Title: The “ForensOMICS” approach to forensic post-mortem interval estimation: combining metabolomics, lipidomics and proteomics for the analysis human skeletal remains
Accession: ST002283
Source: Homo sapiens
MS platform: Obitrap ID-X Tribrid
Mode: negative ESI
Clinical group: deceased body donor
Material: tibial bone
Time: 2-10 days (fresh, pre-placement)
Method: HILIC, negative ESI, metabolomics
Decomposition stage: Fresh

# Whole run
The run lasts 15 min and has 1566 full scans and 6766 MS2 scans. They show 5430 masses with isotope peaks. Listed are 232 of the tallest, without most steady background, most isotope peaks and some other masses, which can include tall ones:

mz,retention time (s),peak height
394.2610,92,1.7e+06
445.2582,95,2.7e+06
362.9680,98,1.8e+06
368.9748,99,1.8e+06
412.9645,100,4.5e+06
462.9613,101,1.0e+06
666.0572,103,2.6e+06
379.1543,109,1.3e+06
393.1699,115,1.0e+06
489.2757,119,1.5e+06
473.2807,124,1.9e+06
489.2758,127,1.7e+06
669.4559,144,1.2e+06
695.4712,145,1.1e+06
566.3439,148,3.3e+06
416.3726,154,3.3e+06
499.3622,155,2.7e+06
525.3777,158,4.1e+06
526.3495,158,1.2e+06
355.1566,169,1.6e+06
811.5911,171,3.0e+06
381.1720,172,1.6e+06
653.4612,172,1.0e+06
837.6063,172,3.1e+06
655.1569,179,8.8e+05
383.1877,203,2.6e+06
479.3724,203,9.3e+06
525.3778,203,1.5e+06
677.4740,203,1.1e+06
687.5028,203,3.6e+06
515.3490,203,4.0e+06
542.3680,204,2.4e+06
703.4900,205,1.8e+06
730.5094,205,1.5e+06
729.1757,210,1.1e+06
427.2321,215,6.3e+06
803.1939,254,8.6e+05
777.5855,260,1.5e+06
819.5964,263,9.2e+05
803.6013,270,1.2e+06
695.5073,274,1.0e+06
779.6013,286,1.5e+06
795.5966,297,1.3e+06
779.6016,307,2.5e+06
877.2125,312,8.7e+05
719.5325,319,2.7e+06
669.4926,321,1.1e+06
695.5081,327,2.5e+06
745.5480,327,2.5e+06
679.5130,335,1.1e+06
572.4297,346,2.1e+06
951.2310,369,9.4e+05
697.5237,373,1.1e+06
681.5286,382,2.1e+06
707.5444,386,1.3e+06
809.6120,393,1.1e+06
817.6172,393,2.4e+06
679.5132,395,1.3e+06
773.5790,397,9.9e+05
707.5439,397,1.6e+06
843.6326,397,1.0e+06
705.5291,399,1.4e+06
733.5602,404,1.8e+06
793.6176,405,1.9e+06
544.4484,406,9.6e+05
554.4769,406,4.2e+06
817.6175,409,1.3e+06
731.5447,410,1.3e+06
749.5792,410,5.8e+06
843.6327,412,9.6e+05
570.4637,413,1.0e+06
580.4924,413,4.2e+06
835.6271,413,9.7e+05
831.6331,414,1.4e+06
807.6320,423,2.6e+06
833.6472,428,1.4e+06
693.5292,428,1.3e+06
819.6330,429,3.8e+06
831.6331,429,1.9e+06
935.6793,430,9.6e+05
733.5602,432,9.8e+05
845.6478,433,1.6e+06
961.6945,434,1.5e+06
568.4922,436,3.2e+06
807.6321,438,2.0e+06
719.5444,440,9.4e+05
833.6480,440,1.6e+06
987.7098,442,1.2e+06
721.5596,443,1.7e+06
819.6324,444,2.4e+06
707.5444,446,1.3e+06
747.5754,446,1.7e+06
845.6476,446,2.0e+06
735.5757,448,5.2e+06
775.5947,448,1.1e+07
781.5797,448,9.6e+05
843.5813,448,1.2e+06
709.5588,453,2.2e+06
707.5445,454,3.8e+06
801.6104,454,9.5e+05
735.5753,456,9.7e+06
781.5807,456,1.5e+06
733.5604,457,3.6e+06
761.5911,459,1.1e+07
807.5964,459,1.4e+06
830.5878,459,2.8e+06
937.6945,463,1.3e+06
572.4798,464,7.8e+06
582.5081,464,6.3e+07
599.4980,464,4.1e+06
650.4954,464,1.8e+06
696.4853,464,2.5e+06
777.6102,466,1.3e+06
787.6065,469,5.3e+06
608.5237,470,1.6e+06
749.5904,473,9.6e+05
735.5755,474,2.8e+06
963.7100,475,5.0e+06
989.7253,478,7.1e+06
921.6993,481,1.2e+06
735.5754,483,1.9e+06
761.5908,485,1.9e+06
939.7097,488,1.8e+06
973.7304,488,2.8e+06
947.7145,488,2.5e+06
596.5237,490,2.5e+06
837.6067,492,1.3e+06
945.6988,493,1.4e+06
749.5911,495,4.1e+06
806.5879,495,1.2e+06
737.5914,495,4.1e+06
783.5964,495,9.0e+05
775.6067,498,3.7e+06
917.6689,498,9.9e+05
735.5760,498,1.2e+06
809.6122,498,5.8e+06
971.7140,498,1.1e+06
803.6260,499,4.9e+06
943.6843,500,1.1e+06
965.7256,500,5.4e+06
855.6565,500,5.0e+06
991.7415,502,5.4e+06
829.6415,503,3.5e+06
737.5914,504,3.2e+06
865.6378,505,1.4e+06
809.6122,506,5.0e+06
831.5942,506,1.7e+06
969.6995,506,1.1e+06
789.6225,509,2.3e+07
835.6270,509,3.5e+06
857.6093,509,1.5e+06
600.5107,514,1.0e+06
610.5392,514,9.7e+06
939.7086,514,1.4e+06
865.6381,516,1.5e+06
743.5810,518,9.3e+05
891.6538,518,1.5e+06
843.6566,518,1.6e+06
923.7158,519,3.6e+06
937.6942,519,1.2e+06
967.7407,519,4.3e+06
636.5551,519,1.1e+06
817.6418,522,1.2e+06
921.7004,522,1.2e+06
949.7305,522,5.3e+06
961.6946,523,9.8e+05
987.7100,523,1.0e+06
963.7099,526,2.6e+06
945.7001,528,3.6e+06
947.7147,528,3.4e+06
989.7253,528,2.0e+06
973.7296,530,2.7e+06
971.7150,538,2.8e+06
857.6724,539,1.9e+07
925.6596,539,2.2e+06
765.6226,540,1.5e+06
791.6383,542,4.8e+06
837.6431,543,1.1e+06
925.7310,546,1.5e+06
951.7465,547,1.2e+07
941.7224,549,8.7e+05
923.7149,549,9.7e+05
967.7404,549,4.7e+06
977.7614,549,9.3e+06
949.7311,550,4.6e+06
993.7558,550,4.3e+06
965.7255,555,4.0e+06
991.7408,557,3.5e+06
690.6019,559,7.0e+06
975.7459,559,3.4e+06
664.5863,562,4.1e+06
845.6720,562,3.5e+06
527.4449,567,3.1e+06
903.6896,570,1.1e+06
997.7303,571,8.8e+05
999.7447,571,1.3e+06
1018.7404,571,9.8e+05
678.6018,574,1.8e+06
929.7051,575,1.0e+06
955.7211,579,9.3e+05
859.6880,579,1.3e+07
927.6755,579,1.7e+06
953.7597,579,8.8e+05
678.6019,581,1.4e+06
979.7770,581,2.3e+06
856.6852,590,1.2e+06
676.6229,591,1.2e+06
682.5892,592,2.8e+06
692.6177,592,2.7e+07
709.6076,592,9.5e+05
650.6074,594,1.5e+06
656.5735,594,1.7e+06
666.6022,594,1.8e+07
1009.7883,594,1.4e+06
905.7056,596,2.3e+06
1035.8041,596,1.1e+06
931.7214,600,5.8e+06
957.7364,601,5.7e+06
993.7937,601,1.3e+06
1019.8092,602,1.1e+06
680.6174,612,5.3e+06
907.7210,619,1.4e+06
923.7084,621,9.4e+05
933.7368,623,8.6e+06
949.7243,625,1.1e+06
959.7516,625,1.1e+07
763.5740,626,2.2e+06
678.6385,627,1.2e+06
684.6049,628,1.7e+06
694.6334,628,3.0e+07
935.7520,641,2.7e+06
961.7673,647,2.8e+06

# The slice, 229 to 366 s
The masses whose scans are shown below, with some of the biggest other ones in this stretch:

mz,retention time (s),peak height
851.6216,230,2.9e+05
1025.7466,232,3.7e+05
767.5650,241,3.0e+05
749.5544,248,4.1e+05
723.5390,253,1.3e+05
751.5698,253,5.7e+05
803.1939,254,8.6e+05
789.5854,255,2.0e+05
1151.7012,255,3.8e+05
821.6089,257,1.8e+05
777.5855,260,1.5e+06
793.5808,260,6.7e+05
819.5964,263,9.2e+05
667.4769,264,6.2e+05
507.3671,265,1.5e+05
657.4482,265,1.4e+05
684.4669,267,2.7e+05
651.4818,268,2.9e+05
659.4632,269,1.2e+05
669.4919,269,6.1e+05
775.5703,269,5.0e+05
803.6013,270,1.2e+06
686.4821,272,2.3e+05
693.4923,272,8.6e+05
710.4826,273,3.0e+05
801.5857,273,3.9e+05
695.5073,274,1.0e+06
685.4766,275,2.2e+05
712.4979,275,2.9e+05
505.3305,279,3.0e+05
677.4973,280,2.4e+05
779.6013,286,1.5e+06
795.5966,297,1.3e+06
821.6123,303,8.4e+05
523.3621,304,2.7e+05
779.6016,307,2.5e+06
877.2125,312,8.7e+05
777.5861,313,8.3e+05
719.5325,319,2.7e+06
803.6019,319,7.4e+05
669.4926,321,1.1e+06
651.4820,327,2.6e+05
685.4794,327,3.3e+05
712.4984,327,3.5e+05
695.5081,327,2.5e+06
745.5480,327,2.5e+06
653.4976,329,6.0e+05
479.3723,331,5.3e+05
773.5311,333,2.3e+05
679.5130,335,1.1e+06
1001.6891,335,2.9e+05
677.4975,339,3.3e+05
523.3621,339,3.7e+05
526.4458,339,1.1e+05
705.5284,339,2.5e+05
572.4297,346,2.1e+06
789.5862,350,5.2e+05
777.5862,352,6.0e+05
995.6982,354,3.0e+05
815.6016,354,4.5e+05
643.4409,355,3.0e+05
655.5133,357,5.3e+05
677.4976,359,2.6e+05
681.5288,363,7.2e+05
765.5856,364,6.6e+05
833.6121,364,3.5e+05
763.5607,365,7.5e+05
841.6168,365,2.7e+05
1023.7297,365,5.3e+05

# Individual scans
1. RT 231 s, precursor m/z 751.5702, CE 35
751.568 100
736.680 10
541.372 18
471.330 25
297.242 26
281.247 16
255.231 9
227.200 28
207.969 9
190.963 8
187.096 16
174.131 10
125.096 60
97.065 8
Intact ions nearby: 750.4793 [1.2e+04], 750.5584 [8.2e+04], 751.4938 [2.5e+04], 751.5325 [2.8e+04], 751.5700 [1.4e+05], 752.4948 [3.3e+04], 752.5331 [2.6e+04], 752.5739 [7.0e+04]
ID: Best ion formula, uncertain: C44H79O9-.
Annotated peaks:
- 97.065 C6H9O-
- 125.096 C8H13O-
- 187.096 C9H15O4-
- 227.200 C14H27O2-
- 255.231 C16H31O2-
- 281.247 C18H33O2-
- 297.242 C18H33O3-
- 471.330 C26H47O7-
- 541.372 C30H53O8-
- 751.568 C44H79O9- (precursor)

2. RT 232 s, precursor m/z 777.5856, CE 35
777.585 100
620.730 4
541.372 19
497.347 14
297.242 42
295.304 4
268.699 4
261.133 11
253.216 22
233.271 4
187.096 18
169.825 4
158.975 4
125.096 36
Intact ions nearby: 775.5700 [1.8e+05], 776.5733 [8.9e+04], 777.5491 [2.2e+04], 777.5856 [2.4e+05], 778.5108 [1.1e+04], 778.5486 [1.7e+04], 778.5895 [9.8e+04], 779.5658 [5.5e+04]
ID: Best ion formula, uncertain: C46H81O9-.
Annotated peaks:
- 125.096 C8H13O-
- 187.096 C9H15O4-
- 253.216 C16H29O2-
- 261.133 C12H21O6-
- 297.242 C18H33O3-
- 497.347 C28H49O7-
- 541.372 C30H53O8-
- 777.585 C46H81O9- (precursor)

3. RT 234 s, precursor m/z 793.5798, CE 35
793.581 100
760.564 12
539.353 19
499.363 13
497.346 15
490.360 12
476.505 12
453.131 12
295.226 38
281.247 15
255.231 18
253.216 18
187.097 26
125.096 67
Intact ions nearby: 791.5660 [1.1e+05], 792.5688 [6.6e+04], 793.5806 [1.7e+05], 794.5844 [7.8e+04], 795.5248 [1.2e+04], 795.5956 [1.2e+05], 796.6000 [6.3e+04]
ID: Best ion formula, uncertain: C46H81O10-.
Annotated peaks:
- 125.096 C8H13O-
- 187.097 C9H15O4-
- 253.216 C16H29O2-
- 255.231 C16H31O2-
- 281.247 C18H33O2-
- 295.226 C18H31O3-
- 497.346 C28H49O7-
- 499.363 C28H51O7-
- 539.353 C30H51O8-
- 793.581 C46H81O10- (precursor)

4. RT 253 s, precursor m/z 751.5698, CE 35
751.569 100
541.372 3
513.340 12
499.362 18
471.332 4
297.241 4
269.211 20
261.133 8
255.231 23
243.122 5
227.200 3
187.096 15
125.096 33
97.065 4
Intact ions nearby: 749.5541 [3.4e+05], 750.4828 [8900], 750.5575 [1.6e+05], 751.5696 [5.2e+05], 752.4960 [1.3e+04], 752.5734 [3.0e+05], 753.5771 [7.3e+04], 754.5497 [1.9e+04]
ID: Likely formula C44H80O9 ([M-H]-, ion C44H79O9-).
Annotated peaks:
- 97.065 C6H9O-
- 125.096 C8H13O-
- 187.096 C9H15O4-
- 227.200 C14H27O2-
- 243.122 C12H19O5-
- 255.231 C16H31O2-
- 261.133 C12H21O6-
- 269.211 C16H29O3-
- 297.241 C18H33O3-
- 471.332 C26H47O7-
- 499.362 C28H51O7-
- 513.340 C28H49O8-
- 541.372 C30H53O8-
- 751.569 C44H79O9- (precursor)

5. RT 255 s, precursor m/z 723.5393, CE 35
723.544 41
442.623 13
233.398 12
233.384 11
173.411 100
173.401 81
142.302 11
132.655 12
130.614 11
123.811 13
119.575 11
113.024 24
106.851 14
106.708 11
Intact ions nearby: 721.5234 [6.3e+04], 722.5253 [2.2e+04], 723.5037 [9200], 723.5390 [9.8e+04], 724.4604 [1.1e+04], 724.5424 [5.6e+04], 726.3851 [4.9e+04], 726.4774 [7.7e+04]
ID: Best ion formula, uncertain: C42H75O9-. A better scan would help confirm this. Much of the strong signal is not assigned to this ion.

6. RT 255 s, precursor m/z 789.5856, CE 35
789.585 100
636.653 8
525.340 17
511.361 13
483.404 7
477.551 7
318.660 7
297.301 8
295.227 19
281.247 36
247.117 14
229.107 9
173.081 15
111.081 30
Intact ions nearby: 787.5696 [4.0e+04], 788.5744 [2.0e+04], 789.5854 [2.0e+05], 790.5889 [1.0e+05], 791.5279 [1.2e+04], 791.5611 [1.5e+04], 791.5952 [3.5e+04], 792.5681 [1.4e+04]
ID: Likely formula C47H82O9 ([M-H]-, ion C47H81O9-).
Annotated peaks:
- 111.081 C7H11O-
- 173.081 C8H13O4-
- 229.107 C11H17O5-
- 247.117 C11H19O6-
- 281.247 C18H33O2-
- 295.227 C18H31O3-
- 483.404 C29H55O5-
- 511.361 C29H51O7-
- 525.340 C29H49O8-
- 789.585 C47H81O9- (precursor)

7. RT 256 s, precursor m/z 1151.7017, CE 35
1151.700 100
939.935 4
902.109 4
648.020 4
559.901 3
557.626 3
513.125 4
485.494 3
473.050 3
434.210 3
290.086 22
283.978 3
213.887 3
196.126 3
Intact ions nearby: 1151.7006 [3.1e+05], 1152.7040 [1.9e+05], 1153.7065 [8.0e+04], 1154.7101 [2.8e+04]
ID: Likely formula C57H104N2O21 ([M-H]-, ion C57H103N2O21-).
Annotated peaks:
- 290.086 C11H16NO8-
- 434.210 C30H28NO2-
- 485.494 C31H65O3-
- 1151.700 C57H103N2O21- (precursor)
Ranked candidates for C57H104N2O21 [M-H]-:
- GM3 d18:1/16:0, CCCCCCCCCCCCCC=CC(O)C(COC1OC(CO)C(OC2OC(CO)C(O)C(OC3(C(=O)O)CC(O)C(NC(C)=O)C(C(O)C(O)CO)O3)C2O)C(O)C1O)NC(=O)CCCCCCCCCCCCCCC: 0.38
- GM3 d20:1/14:0, CCCCCCCCCCCCCCCC=CC(O)C(COC1OC(CO)C(OC2OC(CO)C(O)C(OC3(C(=O)O)CC(O)C(NC(C)=O)C(C(O)C(O)CO)O3)C2O)C(O)C1O)NC(=O)CCCCCCCCCCCCC: 0.09
- GM3 d18:0/16:1, CCCCCCC=CCCCCCCCC(=O)NC(COC1OC(CO)C(OC2OC(CO)C(O)C(OC3(C(=O)O)CC(O)C(NC(C)=O)C(C(O)C(O)CO)O3)C2O)C(O)C1O)C(O)CCCCCCCCCCCCCCC: 0.06
- GM3 d20:0/14:1, CCCCC=CCCCCCCCC(=O)NC(COC1OC(CO)C(OC2OC(CO)C(O)C(OC3(C(=O)O)CC(O)C(NC(C)=O)C(C(O)C(O)CO)O3)C2O)C(O)C1O)C(O)CCCCCCCCCCCCCCCCC: 0.05
- other: 0.42

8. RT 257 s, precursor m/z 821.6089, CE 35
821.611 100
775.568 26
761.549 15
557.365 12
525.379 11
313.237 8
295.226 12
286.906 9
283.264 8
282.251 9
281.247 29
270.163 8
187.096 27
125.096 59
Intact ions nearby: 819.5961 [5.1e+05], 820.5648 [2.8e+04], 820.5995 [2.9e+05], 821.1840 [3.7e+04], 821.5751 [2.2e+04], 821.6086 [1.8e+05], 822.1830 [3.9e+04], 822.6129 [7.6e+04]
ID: Best ion formula, uncertain: C48H83O10-. The selected precursor is its M+2 isotope peak.

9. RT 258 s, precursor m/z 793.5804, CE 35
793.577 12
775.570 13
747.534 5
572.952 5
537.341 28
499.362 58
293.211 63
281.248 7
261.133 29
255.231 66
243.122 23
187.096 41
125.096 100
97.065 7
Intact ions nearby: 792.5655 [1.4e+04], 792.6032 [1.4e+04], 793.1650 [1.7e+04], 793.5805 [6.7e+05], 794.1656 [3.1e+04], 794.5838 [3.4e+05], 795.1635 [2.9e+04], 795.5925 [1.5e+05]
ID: The ion is C46H81O10-.
Annotated peaks:
- 97.065 C6H9O-
- 125.096 C8H13O-
- 187.096 C9H15O4-
- 243.122 C12H19O5-
- 255.231 C16H31O2-
- 261.133 C12H21O6-
- 281.248 C18H33O2-
- 293.211 C18H29O3-
- 499.362 C28H51O7-
- 537.341 C30H49O8-
- 747.534 C44H75O9- loss of C2H6O
- 775.570 C46H79O9- loss of H2O
- 793.577 C46H81O10- (precursor)

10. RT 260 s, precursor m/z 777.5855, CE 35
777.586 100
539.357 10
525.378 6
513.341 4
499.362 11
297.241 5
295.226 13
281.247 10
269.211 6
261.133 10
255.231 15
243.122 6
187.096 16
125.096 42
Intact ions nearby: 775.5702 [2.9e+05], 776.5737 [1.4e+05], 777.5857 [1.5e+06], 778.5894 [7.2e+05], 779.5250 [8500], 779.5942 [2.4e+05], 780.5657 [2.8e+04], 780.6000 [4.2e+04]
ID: Best ion formula, uncertain: C46H81O9-.
Annotated peaks:
- 125.096 C8H13O-
- 187.096 C9H15O4-
- 243.122 C12H19O5-
- 255.231 C16H31O2-
- 261.133 C12H21O6-
- 269.211 C16H29O3-
- 281.247 C18H33O2-
- 295.226 C18H31O3-
- 297.241 C18H33O3-
- 499.362 C28H51O7-
- 513.341 C28H49O8-
- 525.378 C30H53O7-
- 539.357 C30H51O8-
- 777.586 C46H81O9- (precursor)

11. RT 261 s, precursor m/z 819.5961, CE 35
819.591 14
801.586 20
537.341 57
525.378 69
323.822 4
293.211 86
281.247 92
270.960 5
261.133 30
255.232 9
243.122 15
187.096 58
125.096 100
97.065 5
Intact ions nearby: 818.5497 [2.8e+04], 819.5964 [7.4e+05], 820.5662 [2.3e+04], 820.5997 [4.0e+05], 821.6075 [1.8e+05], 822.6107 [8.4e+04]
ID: The ion is C48H83O10-. Likely class: Glycerolipids.
Annotated peaks:
- 97.065 C6H9O-
- 125.096 C8H13O-
- 187.096 C9H15O4-
- 243.122 C12H19O5-
- 255.232 C16H31O2-
- 261.133 C12H21O6-
- 281.247 C18H33O2-
- 293.211 C18H29O3-
- 525.378 C30H53O7-
- 537.341 C30H49O8-
- 801.586 C48H81O9- loss of H2O
- 819.591 C48H83O10- (precursor)

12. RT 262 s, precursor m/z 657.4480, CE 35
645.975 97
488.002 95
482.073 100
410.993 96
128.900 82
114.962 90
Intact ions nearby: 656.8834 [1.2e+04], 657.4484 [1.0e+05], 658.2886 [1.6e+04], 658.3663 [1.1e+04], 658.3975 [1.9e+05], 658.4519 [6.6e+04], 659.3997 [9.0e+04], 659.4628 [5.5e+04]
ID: Best ion formula, uncertain: C37H66ClO7-. This ion alone may not settle the call. Much of the strong signal is not assigned to this ion.

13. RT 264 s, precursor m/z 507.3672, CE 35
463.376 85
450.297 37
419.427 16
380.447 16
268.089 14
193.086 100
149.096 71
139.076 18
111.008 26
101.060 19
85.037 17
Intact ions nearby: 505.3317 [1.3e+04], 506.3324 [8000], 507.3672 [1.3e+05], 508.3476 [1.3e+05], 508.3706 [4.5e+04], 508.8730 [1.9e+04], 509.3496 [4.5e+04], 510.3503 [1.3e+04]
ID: Likely formula C30H52O6 ([M-H]-, ion C30H51O6-). A better scan would help confirm this.
Annotated peaks:
- 101.060 C5H9O2-
- 111.008 C5H3O3-
- 139.076 C8H11O2-
- 149.096 C10H13O-
- 193.086 C11H13O3-
- 463.376 C29H51O4- loss of CO2

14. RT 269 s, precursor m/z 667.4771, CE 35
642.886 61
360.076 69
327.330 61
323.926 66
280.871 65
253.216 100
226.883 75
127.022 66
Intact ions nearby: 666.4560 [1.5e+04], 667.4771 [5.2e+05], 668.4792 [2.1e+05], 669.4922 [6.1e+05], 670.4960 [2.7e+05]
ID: Appears at about the same time as scan 12, and together they fit one molecule, C37H66O7, as [M+Cl]- there and [M+HCOO]- here. That would make the ion C38H67O9-.

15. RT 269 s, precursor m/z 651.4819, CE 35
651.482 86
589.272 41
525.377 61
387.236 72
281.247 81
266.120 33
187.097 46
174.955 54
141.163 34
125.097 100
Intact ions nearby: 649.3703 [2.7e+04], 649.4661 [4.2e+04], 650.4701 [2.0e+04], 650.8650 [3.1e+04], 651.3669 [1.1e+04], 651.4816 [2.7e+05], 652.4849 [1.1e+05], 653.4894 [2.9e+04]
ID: Best ion formula, uncertain: C38H67O8-.
Annotated peaks:
- 125.097 C8H13O-
- 141.163 C10H21-
- 187.097 C9H15O4-
- 281.247 C18H33O2-
- 387.236 C20H35O7-
- 525.377 C30H53O7- loss of C8H14O
- 651.482 C38H67O8- (precursor)

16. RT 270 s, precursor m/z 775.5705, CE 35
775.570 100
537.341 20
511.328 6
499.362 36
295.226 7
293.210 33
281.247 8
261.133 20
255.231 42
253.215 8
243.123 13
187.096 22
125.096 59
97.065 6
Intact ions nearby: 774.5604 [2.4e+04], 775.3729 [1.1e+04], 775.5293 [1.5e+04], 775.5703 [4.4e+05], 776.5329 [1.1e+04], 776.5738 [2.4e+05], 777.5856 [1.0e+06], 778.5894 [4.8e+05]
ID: Likely formula C46H80O9 ([M-H]-, ion C46H79O9-).
Annotated peaks:
- 97.065 C6H9O-
- 125.096 C8H13O-
- 187.096 C9H15O4-
- 243.123 C12H19O5-
- 253.215 C16H29O2-
- 255.231 C16H31O2-
- 261.133 C12H21O6-
- 281.247 C18H33O2-
- 293.210 C18H29O3-
- 295.226 C18H31O3-
- 499.362 C28H51O7-
- 511.328 C28H47O8-
- 537.341 C30H49O8-
- 775.570 C46H79O9- (precursor)

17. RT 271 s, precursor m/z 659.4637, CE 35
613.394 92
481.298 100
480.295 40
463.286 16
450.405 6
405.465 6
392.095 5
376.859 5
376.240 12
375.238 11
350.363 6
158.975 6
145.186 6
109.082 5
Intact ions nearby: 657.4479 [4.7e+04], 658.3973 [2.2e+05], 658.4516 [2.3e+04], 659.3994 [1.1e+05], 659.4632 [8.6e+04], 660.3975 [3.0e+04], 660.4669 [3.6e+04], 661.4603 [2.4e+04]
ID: Best ion formula, uncertain: C36H68O8P-. This ion alone may not settle the call. The spectrum may be mixed.

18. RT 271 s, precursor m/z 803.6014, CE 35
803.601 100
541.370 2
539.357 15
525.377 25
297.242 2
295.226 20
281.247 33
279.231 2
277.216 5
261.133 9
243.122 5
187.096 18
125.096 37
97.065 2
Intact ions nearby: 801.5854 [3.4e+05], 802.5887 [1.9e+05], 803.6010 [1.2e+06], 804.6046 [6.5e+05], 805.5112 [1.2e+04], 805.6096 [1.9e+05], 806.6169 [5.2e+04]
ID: Best ion formula, uncertain: C48H83O9-.
Annotated peaks:
- 97.065 C6H9O-
- 125.096 C8H13O-
- 187.096 C9H15O4-
- 243.122 C12H19O5-
- 261.133 C12H21O6-
- 277.216 C18H29O2-
- 279.231 C18H31O2-
- 281.247 C18H33O2-
- 295.226 C18H31O3-
- 297.242 C18H33O3-
- 525.377 C30H53O7-
- 539.357 C30H51O8-
- 541.370 C30H53O8-
- 803.601 C48H83O9- (precursor)

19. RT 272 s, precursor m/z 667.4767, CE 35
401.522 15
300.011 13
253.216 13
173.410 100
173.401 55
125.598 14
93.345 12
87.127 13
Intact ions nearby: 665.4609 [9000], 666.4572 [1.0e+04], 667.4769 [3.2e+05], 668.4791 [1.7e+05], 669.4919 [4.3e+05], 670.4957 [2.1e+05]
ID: Comes out with scan 12, and together they fit one molecule, C37H66O7, as [M+Cl]- there and [M+HCOO]- here. So this ion is probably C38H67O9-.

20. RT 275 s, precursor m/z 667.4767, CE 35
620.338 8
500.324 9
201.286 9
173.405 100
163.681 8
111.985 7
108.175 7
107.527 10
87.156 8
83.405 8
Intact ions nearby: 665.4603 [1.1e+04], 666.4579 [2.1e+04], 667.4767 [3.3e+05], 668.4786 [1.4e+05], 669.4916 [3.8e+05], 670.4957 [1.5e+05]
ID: This mass peaks at the same time as that of scan 12, and together they fit one molecule, C37H66O7, as [M+Cl]- there and [M+HCOO]- here. So this ion is probably C38H67O9-.

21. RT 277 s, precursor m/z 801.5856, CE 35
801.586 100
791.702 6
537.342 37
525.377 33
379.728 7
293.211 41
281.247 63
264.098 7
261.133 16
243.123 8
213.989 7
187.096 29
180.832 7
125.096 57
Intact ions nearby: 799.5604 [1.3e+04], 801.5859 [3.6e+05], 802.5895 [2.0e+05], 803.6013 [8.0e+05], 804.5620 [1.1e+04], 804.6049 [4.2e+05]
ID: Best ion formula, uncertain: C48H81O9-.
Annotated peaks:
- 125.096 C8H13O-
- 187.096 C9H15O4-
- 243.123 C12H19O5-
- 261.133 C12H21O6-
- 281.247 C18H33O2-
- 293.211 C18H29O3-
- 525.377 C30H53O7-
- 537.342 C30H49O8-
- 801.586 C48H81O9- (precursor)

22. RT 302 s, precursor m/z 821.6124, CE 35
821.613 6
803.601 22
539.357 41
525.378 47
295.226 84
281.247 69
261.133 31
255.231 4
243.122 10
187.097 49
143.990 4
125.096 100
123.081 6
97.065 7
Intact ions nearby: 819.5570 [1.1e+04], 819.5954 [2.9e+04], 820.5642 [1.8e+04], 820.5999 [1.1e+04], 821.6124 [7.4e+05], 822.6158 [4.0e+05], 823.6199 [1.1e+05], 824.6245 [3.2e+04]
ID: The ion is C48H85O10-.
Annotated peaks:
- 97.065 C6H9O-
- 123.081 C8H11O-
- 125.096 C8H13O-
- 187.097 C9H15O4-
- 243.122 C12H19O5-
- 255.231 C16H31O2-
- 261.133 C12H21O6-
- 281.247 C18H33O2-
- 295.226 C18H31O3-
- 525.378 C30H53O7-
- 539.357 C30H51O8-
- 803.601 C48H83O9- loss of H2O
- 821.613 C48H85O10- (precursor)

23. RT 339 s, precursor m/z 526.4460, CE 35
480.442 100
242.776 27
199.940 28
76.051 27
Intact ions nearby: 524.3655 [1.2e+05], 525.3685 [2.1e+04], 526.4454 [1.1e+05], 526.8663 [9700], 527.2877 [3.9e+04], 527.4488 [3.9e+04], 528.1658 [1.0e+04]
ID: The ion is C31H60NO5-.
Annotated peaks:
- 480.442 C30H58NO3- loss of CH2O2

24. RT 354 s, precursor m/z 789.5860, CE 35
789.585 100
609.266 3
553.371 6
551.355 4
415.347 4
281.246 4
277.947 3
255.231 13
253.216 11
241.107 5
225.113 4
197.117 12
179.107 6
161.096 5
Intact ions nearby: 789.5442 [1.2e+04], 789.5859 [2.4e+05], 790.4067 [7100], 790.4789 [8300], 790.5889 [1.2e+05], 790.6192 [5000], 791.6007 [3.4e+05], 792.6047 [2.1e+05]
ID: Best ion formula, uncertain: C47H81O9-.
Annotated peaks:
- 161.096 C11H13O-
- 179.107 C11H15O2-
- 197.117 C11H17O3-
- 225.113 C12H17O4-
- 241.107 C12H17O5-
- 253.216 C16H29O2-
- 255.231 C16H31O2-
- 281.246 C18H33O2-
- 551.355 C31H51O8-
- 553.371 C31H53O8-
- 789.585 C47H81O9- (precursor)

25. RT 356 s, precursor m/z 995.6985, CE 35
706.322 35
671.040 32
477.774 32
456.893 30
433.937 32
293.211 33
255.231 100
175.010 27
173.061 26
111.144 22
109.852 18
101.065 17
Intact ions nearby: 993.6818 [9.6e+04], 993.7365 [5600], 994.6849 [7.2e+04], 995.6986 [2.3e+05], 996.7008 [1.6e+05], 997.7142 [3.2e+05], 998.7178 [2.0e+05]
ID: Best ion formula, uncertain: C56H100O12P-. A better scan would help confirm this. Much of the strong signal is not assigned to this ion.

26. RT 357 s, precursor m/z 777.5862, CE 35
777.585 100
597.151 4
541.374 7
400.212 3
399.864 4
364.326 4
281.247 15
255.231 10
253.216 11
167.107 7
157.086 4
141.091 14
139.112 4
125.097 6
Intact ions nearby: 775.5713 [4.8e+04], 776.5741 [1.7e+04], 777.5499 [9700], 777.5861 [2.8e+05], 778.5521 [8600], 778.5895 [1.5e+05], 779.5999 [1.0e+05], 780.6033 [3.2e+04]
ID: Best ion formula, uncertain: C46H81O9-.
Annotated peaks:
- 125.097 C8H13O-
- 139.112 C9H15O-
- 141.091 C8H13O2-
- 157.086 C8H13O3-
- 167.107 C10H15O2-
- 253.216 C16H29O2-
- 255.231 C16H31O2-
- 281.247 C18H33O2-
- 541.374 C30H53O8-
- 777.585 C46H81O9- (precursor)

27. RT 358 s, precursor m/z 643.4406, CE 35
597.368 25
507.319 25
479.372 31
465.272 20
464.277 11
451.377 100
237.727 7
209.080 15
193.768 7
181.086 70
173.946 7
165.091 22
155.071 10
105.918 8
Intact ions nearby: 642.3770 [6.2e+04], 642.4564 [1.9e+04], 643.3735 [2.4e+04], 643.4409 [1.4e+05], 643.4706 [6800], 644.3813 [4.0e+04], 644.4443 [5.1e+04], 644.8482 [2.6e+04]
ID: Best ion formula, uncertain: C35H63O10-.
Annotated peaks:
- 155.071 C8H11O3-
- 165.091 C10H13O2-
- 181.086 C10H13O3-
- 209.080 C11H13O4-
- 451.377 C28H51O4- loss of C7H12O6
- 465.272 C22H41O10- loss of C13H22
- 479.372 C29H51O5- loss of C6H12O5
- 507.319 C25H47O10- loss of C10H16

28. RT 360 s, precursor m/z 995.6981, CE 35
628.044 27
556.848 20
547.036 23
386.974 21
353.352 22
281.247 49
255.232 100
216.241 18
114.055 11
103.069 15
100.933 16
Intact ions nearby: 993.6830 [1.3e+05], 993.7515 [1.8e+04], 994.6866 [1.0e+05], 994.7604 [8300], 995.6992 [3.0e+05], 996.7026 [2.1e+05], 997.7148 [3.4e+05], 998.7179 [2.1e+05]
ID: Tentatively the lipid PI O-47:5 (C56H101O12P, [M-H]-). A better scan would help confirm this.
Annotated peaks:
- 255.232 C16H31O2-
- 281.247 C18H33O2-

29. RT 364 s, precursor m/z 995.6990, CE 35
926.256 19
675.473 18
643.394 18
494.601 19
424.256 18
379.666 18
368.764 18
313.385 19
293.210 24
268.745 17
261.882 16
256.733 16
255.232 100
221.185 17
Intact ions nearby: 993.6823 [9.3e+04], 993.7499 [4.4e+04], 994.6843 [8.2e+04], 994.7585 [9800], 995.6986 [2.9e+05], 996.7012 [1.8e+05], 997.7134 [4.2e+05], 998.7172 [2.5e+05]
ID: Tentatively the lipid PI O-47:5 (C56H101O12P, [M-H]-). A better scan would help confirm this.
Annotated peaks:
- 255.232 C16H31O2-
- 293.210 C18H29O3-
- 643.394 C34H60O9P-

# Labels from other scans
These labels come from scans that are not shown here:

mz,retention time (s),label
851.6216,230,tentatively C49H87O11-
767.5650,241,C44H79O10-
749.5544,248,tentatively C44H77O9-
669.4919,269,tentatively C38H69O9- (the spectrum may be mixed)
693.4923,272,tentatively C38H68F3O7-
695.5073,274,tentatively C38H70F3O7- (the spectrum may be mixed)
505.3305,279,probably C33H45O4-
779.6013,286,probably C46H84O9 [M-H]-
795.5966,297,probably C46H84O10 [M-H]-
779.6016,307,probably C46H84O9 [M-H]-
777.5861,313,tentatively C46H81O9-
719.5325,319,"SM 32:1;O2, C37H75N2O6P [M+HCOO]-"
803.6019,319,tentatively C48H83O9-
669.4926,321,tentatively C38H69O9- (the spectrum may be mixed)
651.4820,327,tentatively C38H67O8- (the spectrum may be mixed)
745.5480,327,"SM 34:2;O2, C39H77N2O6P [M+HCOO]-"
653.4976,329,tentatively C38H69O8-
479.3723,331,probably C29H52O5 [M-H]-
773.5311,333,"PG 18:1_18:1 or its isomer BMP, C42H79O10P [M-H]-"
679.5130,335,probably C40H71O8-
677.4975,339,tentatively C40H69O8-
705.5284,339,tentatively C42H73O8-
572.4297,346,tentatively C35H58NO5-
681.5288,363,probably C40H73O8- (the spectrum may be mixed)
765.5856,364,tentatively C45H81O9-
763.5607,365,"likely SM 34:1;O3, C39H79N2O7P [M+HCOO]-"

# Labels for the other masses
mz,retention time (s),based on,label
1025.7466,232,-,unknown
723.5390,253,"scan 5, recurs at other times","tentatively C42H75O9- (the spectrum may be mixed) (perhaps background, or a peak's tail)"
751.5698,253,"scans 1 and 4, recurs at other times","probably C44H80O9 [M-H]- (perhaps background, or a peak's tail)"
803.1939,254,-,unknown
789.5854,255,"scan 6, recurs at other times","probably C47H82O9 [M-H]- (perhaps background, or a peak's tail)"
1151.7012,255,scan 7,probably C57H104N2O21 [M-H]-
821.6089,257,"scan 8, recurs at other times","perhaps an isotope peak of C48H83O10- (perhaps background, or a peak's tail)"
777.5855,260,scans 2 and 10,tentatively C46H81O9-
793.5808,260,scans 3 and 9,tentatively C46H81O10-
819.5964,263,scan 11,C48H83O10-
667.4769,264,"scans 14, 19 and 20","tentatively C38H67O9- (the spectrum may be mixed), which with 657.4482 and 684.4669 fits [M+HCOO]- of C37H66O7"
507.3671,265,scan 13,probably C30H52O6 [M-H]-
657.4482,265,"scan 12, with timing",probably [M+Cl]- of the molecule that gives 667.4769 (tentatively C37H66O7)
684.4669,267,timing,probably [M+NO3]- of the molecule that gives 667.4769 (tentatively C37H66O7)
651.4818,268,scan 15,tentatively C38H67O8-
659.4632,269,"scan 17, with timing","tentatively C36H68O8P- (the spectrum may be mixed), though it may just be [M+Cl]- of the molecule that gives 669.4919 (tentatively C37H68O7)"
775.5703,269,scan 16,probably C46H80O9 [M-H]-
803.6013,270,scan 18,tentatively C48H83O9-
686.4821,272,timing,probably [M+NO3]- of the molecule that gives 669.4919 (tentatively C37H68O7)
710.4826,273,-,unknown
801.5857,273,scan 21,tentatively C48H81O9-
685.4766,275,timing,probably [M+Cl]- of the molecule that gives 695.5073 (tentatively C37H69F3O5)
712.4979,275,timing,probably [M+NO3]- of the molecule that gives 695.5073 (tentatively C37H69F3O5)
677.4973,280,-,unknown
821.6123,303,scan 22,C48H85O10-
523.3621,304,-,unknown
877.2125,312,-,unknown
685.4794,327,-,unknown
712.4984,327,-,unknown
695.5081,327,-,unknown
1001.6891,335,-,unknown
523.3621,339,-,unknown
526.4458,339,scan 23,C31H60NO5-
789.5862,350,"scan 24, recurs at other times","tentatively C47H81O9- (perhaps background, or a peak's tail)"
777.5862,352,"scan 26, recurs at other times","tentatively C46H81O9- (perhaps background, or a peak's tail)"
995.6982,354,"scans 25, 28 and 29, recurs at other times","tentatively PI O-47:5, C56H101O12P [M-H]- (perhaps background, or a peak's tail)"
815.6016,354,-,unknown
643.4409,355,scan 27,tentatively C35H63O10-
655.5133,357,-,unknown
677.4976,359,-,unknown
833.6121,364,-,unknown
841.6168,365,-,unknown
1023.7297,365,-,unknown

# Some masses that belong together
- At 264 s, 3 masses probably come from one molecule, C37H66O7: 667.4769 [M+HCOO]-, 657.4482 [M+Cl]- and 684.4669 [M+NO3]-.
- At 269 s, 2 masses probably come from one molecule, C37H68O7: 669.4919 [M+HCOO]- and 686.4821 [M+NO3]-.
- At 274 s, 3 masses probably come from one molecule, C37H69F3O5: 695.5073 [M+HCOO]-, 685.4766 [M+Cl]- and 712.4979 [M+NO3]-.